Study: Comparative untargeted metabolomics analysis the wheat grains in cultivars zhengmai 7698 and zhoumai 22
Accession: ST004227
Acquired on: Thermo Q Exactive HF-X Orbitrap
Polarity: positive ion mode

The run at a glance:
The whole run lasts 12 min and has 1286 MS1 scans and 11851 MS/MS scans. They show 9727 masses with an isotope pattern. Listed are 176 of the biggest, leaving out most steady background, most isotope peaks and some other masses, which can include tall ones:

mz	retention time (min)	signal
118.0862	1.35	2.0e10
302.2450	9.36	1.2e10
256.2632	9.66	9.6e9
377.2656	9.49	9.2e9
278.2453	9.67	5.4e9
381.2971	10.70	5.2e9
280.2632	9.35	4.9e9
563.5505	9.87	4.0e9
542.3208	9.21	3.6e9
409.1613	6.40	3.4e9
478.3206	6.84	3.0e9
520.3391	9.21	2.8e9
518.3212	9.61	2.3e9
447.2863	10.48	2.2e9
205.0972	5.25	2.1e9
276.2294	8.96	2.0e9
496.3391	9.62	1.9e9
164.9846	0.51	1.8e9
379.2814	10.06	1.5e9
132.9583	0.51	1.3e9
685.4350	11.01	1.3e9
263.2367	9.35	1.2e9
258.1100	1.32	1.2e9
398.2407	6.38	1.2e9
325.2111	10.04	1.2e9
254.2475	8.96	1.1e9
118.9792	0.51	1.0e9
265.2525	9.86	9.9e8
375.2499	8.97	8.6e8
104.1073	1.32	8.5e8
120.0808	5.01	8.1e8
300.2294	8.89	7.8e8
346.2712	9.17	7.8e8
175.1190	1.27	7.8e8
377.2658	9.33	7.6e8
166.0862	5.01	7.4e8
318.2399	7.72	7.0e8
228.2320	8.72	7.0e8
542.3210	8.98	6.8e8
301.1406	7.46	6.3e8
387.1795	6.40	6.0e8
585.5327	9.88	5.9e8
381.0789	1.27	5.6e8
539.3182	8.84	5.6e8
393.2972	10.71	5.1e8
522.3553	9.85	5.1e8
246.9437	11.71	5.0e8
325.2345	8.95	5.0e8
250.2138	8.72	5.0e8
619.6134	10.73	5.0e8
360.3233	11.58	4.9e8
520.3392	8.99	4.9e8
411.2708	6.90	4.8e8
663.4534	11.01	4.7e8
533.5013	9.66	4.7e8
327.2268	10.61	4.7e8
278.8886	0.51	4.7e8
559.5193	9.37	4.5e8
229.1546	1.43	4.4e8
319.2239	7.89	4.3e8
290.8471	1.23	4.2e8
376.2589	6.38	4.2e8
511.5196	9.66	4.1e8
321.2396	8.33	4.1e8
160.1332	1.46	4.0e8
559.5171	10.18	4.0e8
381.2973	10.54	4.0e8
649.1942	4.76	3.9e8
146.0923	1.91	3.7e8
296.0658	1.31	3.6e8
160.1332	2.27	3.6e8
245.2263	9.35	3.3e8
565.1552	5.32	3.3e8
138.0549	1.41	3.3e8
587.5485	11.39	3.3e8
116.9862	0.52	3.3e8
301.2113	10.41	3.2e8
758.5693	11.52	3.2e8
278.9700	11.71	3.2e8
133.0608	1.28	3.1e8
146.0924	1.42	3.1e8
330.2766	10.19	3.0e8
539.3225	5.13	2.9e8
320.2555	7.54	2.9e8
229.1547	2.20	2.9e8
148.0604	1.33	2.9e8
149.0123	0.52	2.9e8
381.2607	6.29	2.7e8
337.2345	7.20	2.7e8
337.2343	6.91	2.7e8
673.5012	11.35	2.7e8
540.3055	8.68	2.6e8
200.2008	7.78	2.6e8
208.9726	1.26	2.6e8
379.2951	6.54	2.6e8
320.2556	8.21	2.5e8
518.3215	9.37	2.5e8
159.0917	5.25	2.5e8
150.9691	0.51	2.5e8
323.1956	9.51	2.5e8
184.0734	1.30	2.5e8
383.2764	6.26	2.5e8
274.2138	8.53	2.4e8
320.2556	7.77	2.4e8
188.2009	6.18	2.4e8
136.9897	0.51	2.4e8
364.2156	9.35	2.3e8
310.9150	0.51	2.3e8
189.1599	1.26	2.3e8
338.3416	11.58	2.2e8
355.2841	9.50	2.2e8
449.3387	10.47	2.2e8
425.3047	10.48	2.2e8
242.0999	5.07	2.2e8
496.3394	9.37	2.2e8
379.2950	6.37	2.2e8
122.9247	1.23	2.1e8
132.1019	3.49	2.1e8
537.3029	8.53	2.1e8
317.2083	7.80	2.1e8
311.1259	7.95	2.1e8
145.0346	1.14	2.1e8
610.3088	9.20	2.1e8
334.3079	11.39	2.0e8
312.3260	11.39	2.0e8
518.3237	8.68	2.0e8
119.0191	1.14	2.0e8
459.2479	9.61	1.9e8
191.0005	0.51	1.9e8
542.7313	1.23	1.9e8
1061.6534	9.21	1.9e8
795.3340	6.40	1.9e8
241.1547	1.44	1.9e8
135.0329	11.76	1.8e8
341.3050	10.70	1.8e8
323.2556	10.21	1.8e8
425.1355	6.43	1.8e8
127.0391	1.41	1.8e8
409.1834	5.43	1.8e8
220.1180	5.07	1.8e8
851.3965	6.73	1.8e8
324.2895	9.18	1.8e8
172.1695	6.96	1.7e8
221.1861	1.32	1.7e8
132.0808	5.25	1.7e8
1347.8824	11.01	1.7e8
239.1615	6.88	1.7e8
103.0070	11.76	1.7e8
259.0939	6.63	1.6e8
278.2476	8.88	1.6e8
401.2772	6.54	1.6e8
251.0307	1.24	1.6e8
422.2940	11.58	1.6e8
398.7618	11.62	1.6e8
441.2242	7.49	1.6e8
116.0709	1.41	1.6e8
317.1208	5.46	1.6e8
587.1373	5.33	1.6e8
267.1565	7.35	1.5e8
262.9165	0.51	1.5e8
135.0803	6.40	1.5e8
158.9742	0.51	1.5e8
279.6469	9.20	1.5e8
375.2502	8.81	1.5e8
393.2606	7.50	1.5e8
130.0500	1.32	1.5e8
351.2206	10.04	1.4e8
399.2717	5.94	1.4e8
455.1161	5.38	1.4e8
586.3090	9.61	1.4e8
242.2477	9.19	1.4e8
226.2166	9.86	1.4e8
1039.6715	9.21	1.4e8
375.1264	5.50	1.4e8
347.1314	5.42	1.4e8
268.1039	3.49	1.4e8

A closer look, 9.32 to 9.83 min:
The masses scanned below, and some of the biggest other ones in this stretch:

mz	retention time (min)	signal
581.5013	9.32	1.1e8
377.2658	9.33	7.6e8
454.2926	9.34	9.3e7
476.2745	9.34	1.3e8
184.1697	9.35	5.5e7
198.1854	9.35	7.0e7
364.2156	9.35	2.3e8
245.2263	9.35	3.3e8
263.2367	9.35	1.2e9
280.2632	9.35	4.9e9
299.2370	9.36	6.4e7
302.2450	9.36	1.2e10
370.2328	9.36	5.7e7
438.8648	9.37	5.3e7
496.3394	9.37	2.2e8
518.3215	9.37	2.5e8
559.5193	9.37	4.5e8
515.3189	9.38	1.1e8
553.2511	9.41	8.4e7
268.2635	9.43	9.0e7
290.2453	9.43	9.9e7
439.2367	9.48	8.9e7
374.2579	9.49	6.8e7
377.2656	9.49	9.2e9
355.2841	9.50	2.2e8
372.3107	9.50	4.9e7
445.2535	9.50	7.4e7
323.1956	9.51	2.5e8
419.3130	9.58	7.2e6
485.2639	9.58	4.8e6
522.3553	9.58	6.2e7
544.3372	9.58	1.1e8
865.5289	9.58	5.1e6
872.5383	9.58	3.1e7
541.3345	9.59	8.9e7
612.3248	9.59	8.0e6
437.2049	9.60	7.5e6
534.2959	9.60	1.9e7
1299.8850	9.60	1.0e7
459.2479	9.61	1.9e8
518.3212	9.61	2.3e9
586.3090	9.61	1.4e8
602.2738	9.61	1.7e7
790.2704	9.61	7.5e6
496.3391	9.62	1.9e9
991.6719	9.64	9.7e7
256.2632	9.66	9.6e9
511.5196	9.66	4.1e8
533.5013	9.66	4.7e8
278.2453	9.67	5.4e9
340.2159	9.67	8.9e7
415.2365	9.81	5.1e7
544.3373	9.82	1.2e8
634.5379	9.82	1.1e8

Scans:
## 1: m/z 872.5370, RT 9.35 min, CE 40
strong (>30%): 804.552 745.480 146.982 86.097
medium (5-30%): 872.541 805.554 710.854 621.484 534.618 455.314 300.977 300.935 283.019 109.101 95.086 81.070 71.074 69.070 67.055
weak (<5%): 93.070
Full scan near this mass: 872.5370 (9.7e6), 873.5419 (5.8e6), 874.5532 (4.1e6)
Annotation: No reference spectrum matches. No confident formula. Fragments with one fitting formula: 109.101 C8H13+, 95.086 C7H11+, 86.097 C5H12N+, 81.070 C6H9+, 69.070 C5H9+, 67.055 C5H7+. Often a marker: 86.097 (leucine or isoleucine immonium); isomers are possible.

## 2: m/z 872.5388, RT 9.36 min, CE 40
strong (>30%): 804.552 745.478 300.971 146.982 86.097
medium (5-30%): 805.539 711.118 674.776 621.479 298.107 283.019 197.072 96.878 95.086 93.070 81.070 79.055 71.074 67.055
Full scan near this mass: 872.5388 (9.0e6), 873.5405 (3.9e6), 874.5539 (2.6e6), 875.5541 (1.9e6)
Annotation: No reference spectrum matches. No confident formula. Fragments with one fitting formula: 95.086 C7H11+, 93.070 C7H9+, 86.097 C5H12N+, 81.070 C6H9+, 79.055 C6H7+, 67.055 C5H7+. Often a marker: 86.097 (leucine or isoleucine immonium); isomers are possible.

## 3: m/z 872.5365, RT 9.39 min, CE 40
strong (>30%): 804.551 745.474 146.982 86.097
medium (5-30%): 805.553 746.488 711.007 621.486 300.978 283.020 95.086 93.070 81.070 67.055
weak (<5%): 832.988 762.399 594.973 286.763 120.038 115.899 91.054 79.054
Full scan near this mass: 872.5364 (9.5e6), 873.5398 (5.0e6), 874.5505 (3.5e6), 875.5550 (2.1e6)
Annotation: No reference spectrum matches. No confident formula. Fragments with one fitting formula: 95.086 C7H11+, 93.070 C7H9+, 86.097 C5H12N+, 81.070 C6H9+, 67.055 C5H7+. Often a marker: 86.097 (leucine or isoleucine immonium); isomers are possible.

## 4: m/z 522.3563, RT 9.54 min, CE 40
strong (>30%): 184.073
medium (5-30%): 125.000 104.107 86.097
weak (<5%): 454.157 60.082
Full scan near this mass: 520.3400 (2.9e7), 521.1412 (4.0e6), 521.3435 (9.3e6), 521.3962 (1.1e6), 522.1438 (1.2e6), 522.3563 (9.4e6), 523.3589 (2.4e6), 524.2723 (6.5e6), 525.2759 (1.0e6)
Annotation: Fragments are those of a lysophosphatidylcholine. Mass fits LPC 18:1, C26H52NO7P, as [M+H]+.
Peaks:
86.097: C5H12N+
104.107: C5H14NO+
125.000: C2H6O4P+
184.073: C5H15NO4P+

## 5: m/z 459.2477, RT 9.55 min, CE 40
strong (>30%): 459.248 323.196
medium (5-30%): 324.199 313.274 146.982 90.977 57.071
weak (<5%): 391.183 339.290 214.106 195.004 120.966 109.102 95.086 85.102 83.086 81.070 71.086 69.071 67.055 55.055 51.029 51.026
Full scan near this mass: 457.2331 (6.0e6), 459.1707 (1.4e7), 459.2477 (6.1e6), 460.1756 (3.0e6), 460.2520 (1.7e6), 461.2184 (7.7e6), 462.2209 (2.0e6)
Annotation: The ion is C21H41NaO7P+. Possibly formed in the source. The spectrum may be mixed.

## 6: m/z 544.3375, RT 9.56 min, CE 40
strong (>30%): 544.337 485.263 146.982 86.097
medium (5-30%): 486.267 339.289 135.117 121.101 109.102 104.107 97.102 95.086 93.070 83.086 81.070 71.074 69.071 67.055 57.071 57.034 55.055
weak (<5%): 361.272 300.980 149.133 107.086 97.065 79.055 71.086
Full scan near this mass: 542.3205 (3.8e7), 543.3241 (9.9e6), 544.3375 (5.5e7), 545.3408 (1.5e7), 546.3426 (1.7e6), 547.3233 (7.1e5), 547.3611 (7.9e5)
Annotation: Elutes with scan 4, and the two masses fit one molecule, C26H52NO7P, as [M+H]+ there and [M+Na]+ here. Likely the lipid LPC 18:1 (C26H52NO7P, [M+Na]+).
Peaks:
55.055: C4H7+
57.034: C3H5O+
57.071: C4H9+
67.055: C5H7+
69.071: C5H9+
81.070: C6H9+
83.086: C6H11+
86.097: C5H12N+
93.070: C7H9+
95.086: C7H11+
97.102: C7H13+
104.107: C5H14NO+
107.086: C8H11+
109.102: C8H13+
121.101: C9H13+
135.117: C10H15+
146.982: C2H5NaO4P+
485.263: C23H43NaO7P+
544.337: C26H52NNaO7P+ (precursor)

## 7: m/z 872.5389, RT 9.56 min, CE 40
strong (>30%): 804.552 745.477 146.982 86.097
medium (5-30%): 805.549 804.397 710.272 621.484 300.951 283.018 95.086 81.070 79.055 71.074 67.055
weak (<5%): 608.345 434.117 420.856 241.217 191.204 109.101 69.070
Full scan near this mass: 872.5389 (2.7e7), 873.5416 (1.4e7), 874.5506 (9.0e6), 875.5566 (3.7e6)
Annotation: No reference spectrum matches. No confident formula. Fragments with one fitting formula: 95.086 C7H11+, 86.097 C5H12N+, 81.070 C6H9+, 79.055 C6H7+, 67.055 C5H7+. Often a marker: 86.097 (leucine or isoleucine immonium); isomers are possible.

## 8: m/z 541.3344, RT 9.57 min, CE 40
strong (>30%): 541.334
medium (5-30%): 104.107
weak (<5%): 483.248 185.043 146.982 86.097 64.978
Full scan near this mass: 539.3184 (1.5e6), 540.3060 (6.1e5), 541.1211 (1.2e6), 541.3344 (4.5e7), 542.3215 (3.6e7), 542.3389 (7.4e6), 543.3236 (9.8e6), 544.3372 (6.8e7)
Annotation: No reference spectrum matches. No confident formula. Fragments with one fitting formula: 104.107 C5H14NO+, 86.097 C5H12N+. Often a marker: 104.107 (choline), 86.097 (leucine or isoleucine immonium); isomers are possible.

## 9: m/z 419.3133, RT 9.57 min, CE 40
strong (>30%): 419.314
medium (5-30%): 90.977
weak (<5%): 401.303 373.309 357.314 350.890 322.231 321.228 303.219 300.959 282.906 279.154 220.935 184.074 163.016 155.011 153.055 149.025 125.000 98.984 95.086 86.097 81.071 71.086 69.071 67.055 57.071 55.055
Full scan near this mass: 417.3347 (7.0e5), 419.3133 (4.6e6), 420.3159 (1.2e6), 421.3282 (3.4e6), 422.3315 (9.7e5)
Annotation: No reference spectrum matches. No confident formula. Mass differences fit CH2O2 to 373.309. Fragments with one fitting formula: 153.055 C8H9O3+, 95.086 C7H11+, 86.097 C5H12N+, 71.086 C5H11+, 69.071 C5H9+, 67.055 C5H7+, 55.055 C4H7+.

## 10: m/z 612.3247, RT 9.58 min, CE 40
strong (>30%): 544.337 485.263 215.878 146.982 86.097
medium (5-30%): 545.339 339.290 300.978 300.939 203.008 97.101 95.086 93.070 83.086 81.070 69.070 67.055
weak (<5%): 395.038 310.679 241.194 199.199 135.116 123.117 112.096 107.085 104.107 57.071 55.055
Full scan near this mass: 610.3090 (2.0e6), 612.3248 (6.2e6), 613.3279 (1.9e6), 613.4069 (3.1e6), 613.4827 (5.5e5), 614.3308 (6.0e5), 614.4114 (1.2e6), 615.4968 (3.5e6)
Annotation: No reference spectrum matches. No confident formula. Fragments with one fitting formula: 97.101 C7H13+, 95.086 C7H11+, 93.070 C7H9+, 86.097 C5H12N+, 83.086 C6H11+, 81.070 C6H9+, 69.070 C5H9+, 67.055 C5H7+. Often a marker: 86.097 (leucine or isoleucine immonium); isomers are possible.

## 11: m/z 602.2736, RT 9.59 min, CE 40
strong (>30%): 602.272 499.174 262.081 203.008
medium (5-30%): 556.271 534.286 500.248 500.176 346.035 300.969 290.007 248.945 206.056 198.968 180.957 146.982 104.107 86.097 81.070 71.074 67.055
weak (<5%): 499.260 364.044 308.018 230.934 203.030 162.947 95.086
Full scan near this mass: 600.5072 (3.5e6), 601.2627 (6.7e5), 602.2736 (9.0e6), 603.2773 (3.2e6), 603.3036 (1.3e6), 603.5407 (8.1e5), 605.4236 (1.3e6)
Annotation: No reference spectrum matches. No confident formula. Fragments with one fitting formula: 104.107 C5H14NO+, 86.097 C5H12N+, 81.070 C6H9+, 67.055 C5H7+. Often a marker: 86.097 (leucine or isoleucine immonium); isomers are possible.

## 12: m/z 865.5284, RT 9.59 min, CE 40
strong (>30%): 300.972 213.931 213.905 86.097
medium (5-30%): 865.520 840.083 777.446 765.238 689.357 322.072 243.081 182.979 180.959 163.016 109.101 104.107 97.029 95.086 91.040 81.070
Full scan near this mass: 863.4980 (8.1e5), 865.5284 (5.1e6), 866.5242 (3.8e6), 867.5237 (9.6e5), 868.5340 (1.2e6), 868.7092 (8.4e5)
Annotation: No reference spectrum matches. No confident formula. Fragments with one fitting formula: 109.101 C8H13+, 104.107 C5H14NO+, 97.029 C5H5O2+, 95.086 C7H11+, 91.040 C3H7O3+, 86.097 C5H12N+, 81.070 C6H9+. Often a marker: 86.097 (leucine or isoleucine immonium); isomers are possible.

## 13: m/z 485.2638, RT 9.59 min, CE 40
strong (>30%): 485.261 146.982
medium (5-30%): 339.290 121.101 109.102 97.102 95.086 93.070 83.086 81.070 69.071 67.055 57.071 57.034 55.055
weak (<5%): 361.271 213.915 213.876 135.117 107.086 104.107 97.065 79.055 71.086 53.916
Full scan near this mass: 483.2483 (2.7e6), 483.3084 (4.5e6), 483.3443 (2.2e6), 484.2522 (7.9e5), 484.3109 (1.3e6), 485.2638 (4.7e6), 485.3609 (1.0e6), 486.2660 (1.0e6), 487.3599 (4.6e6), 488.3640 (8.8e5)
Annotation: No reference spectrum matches. Candidate ion formulas, none certain: C23H43NaO7P+, score 0.61. If right, neutral C23H43O7P, [M+Na]+. If C23H43NaO7P+: fragment formulas: 361.271 C21H38NaO3+, 339.290 C21H39O3+, 146.982 C2H5NaO4P+, 135.117 C10H15+, 121.101 C9H13+, 109.102 C8H13+, 107.086 C8H11+, 97.102 C7H13+, 95.086 C7H11+, 93.070 C7H9+, 83.086 C6H11+, 81.070 C6H9+, 79.055 C6H7+, 69.071 C5H9+, 67.055 C5H7+, 57.071 C4H9+, 57.034 C3H5O+, 55.055 C4H7+.

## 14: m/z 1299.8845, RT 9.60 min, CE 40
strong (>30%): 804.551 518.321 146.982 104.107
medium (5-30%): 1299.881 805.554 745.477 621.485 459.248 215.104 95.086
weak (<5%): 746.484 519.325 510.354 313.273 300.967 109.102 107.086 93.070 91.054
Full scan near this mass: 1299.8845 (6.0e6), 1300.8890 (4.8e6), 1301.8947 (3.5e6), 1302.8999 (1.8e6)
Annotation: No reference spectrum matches. No confident formula. Fragments with one fitting formula: 104.107 C5H14NO+, 95.086 C7H11+. Often a marker: 104.107 (choline); isomers are possible.

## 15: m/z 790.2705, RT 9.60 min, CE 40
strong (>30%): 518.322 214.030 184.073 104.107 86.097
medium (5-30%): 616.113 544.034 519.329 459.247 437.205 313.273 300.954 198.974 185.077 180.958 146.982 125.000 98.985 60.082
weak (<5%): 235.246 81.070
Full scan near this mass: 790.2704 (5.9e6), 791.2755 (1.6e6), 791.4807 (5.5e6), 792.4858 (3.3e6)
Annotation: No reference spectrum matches. No confident formula. Fragments with one fitting formula: 104.107 C5H14NO+, 86.097 C5H12N+, 60.082 C3H10N+. Often a marker: 104.107 (choline); isomers are possible.

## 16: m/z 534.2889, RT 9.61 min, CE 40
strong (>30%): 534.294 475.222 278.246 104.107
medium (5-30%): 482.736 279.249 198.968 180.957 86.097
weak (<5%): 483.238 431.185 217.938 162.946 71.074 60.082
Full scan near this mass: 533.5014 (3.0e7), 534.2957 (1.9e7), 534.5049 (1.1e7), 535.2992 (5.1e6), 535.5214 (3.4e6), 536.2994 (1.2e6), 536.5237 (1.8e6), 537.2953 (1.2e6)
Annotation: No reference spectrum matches. No confident formula. Fragments with one fitting formula: 104.107 C5H14NO+, 86.097 C5H12N+. Often a marker: 104.107 (choline); isomers are possible.

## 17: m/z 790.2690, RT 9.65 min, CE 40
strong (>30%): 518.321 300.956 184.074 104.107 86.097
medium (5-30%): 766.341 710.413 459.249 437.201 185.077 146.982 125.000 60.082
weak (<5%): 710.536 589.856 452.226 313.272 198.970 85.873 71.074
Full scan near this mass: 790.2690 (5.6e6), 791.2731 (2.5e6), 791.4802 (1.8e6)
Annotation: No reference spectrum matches. No confident formula. Fragments with one fitting formula: 104.107 C5H14NO+, 86.097 C5H12N+, 60.082 C3H10N+. Often a marker: 104.107 (choline); isomers are possible.

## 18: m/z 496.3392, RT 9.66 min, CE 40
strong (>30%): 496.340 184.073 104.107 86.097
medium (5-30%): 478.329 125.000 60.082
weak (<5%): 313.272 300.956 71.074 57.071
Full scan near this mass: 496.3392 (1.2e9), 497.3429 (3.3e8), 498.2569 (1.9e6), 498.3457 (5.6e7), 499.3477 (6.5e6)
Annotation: [M+H]+ of LPC 16:0, C24H50NO7P (rule-based lipid annotation).
Peaks:
60.082: C3H10N+
86.097: C5H12N+
104.107: C5H14NO+
125.000: C2H6O4P+
184.073: C5H15NO4P+
478.329: C24H49NO6P+
496.340: C24H51NO7P+ (precursor)

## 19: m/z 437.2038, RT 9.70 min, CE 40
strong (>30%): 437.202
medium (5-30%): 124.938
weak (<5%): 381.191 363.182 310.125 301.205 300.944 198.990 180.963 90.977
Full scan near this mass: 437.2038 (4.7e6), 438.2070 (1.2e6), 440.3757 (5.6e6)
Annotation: Best ion formula, uncertain: C30H30OP+. Possibly formed in the source.

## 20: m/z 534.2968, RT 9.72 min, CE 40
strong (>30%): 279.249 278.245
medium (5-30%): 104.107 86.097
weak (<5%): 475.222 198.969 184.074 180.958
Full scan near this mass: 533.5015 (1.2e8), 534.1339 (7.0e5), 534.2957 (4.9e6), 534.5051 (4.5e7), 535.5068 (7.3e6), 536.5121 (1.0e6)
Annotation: Comes out with scan 18, and together they fit one molecule, C24H50NO7P, as [M+H]+ there and [M+K]+ here. The ion is then C24H50KNO7P+.

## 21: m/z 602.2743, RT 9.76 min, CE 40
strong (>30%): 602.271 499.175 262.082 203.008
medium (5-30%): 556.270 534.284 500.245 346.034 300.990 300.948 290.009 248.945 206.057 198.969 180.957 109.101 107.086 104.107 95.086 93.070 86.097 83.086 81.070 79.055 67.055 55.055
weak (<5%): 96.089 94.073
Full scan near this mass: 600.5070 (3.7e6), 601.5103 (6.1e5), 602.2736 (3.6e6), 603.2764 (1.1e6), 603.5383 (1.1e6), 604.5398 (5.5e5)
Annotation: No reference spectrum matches. No confident formula. Fragments with one fitting formula: 109.101 C8H13+, 107.086 C8H11+, 104.107 C5H14NO+, 95.086 C7H11+, 93.070 C7H9+, 86.097 C5H12N+, 83.086 C6H11+, 81.070 C6H9+, 79.055 C6H7+, 67.055 C5H7+, 55.055 C4H7+. Often a marker: 86.097 (leucine or isoleucine immonium); isomers are possible.

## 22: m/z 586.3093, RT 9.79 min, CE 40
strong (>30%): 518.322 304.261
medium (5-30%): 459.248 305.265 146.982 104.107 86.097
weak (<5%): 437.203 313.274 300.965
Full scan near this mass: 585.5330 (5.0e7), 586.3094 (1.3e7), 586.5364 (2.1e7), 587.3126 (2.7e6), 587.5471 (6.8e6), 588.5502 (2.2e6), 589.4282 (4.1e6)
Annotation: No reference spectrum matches. No confident formula. Fragments with one fitting formula: 104.107 C5H14NO+, 86.097 C5H12N+. Often a marker: 104.107 (choline); isomers are possible. The spectrum may be mixed.

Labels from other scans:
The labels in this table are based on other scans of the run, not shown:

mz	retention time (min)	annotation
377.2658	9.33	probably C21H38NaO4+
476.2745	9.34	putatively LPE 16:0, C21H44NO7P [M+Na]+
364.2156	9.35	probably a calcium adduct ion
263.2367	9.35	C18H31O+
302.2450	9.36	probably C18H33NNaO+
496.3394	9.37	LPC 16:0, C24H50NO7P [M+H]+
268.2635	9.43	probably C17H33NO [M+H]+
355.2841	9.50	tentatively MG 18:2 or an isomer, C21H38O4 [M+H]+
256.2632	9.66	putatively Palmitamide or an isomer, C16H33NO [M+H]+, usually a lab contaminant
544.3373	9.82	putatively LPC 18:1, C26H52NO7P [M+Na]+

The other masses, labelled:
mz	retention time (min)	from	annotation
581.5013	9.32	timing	probably [2M+Na]+ of the molecule that gives 302.2450 (C18H33NO)
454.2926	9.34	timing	probably [M+H]+ of the molecule that gives 476.2745 (putatively LPE 16:0)
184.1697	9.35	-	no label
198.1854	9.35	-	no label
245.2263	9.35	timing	probably [M+H-H2O]+ of the molecule that gives 263.2367 (C18H30O)
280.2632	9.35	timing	probably [M+H]+ of the molecule that gives 302.2450 (C18H33NO)
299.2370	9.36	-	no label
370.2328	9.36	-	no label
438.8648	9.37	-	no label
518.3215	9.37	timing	probably [M+Na]+ of the molecule that gives 496.3394 (LPC 16:0)
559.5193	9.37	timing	probably [2M+H]+ of the molecule that gives 302.2450 (C18H33NO)
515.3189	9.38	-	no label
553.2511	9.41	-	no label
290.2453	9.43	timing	probably [M+Na]+ of the molecule that gives 268.2635 (C17H33NO)
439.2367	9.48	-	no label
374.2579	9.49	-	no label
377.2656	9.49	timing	probably [M+Na]+ of the molecule that gives 355.2841 (tentatively MG 18:2 or an isomer)
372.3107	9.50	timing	probably [M+NH4]+ of the molecule that gives 355.2841 (tentatively MG 18:2 or an isomer)
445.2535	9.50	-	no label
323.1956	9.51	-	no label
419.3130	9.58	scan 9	no label
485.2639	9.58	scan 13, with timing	probably an in-source fragment of the molecule that gives 544.3372 (likely LPC 18:1)
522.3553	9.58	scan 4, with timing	probably [M+H]+ of the molecule that gives 544.3372 (likely LPC 18:1)
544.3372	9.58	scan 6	likely LPC 18:1, C26H52NO7P [M+Na]+
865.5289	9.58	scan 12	no label
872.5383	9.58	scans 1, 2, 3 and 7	no label
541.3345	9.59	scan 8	no label
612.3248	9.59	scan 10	no label
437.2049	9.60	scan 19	tentatively C30H30OP+
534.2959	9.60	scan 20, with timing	probably [M+K]+ of the molecule that gives 496.3391 (LPC 16:0)
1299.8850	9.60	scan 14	no label
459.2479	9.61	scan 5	probably C21H41NaO7P+ (the spectrum may be mixed)
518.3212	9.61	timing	probably [M+Na]+ of the molecule that gives 496.3391 (LPC 16:0)
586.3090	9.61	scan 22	no label
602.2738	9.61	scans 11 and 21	no label
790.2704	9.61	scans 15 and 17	no label
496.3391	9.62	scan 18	LPC 16:0, C24H50NO7P [M+H]+
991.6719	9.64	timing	probably [2M+H]+ of the molecule that gives 496.3391 (LPC 16:0)
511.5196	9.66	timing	probably [2M+H]+ of the molecule that gives 256.2632 (putatively Palmitamide or an isomer), usually a lab contaminant
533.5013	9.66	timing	probably [2M+Na]+ of the molecule that gives 256.2632 (putatively Palmitamide or an isomer), usually a lab contaminant
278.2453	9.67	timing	probably [M+Na]+ of the molecule that gives 256.2632 (putatively Palmitamide or an isomer), usually a lab contaminant
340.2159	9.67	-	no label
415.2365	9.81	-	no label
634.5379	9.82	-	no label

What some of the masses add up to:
- At 9.34 min, 2 masses probably come from one molecule, putatively LPE 16:0 (C21H44NO7P): 476.2745 [M+Na]+ and 454.2926 [M+H]+.
- At 9.35 min, 2 masses probably come from one molecule, C18H30O: 263.2367 [M+H]+ and 245.2263 [M+H-H2O]+.
- At 9.36 min, 4 masses probably come from one molecule, C18H33NO: 302.2450 [M+Na]+, 280.2632 [M+H]+, 559.5193 [2M+H]+ and 581.5013 [2M+Na]+.
- At 9.37 min, 2 masses probably come from one molecule, LPC 16:0 (C24H50NO7P): 496.3394 [M+H]+ and 518.3215 [M+Na]+.
- At 9.43 min, 2 masses probably come from one molecule, C17H33NO: 268.2635 [M+H]+ and 290.2453 [M+Na]+.
- At 9.50 min, 3 masses probably come from one molecule, tentatively MG 18:2 or an isomer (C21H38O4): 355.2841 [M+H]+, 377.2656 [M+Na]+ and 372.3107 [M+NH4]+.
- At 9.58 min, 3 masses probably come from one molecule, likely LPC 18:1 (C26H52NO7P): 544.3372 [M+Na]+, 522.3553 [M+H]+ and 485.2639 fragment.
- At 9.62 min, 4 masses probably come from one molecule, LPC 16:0 (C24H50NO7P): 496.3391 [M+H]+, 518.3212 [M+Na]+, 534.2959 [M+K]+ and 991.6719 [2M+H]+.
- At 9.66 min, 4 masses probably come from one molecule, putatively Palmitamide or an isomer (C16H33NO), usually a lab contaminant: 256.2632 [M+H]+, 278.2453 [M+Na]+, 511.5196 [2M+H]+ and 533.5013 [2M+Na]+.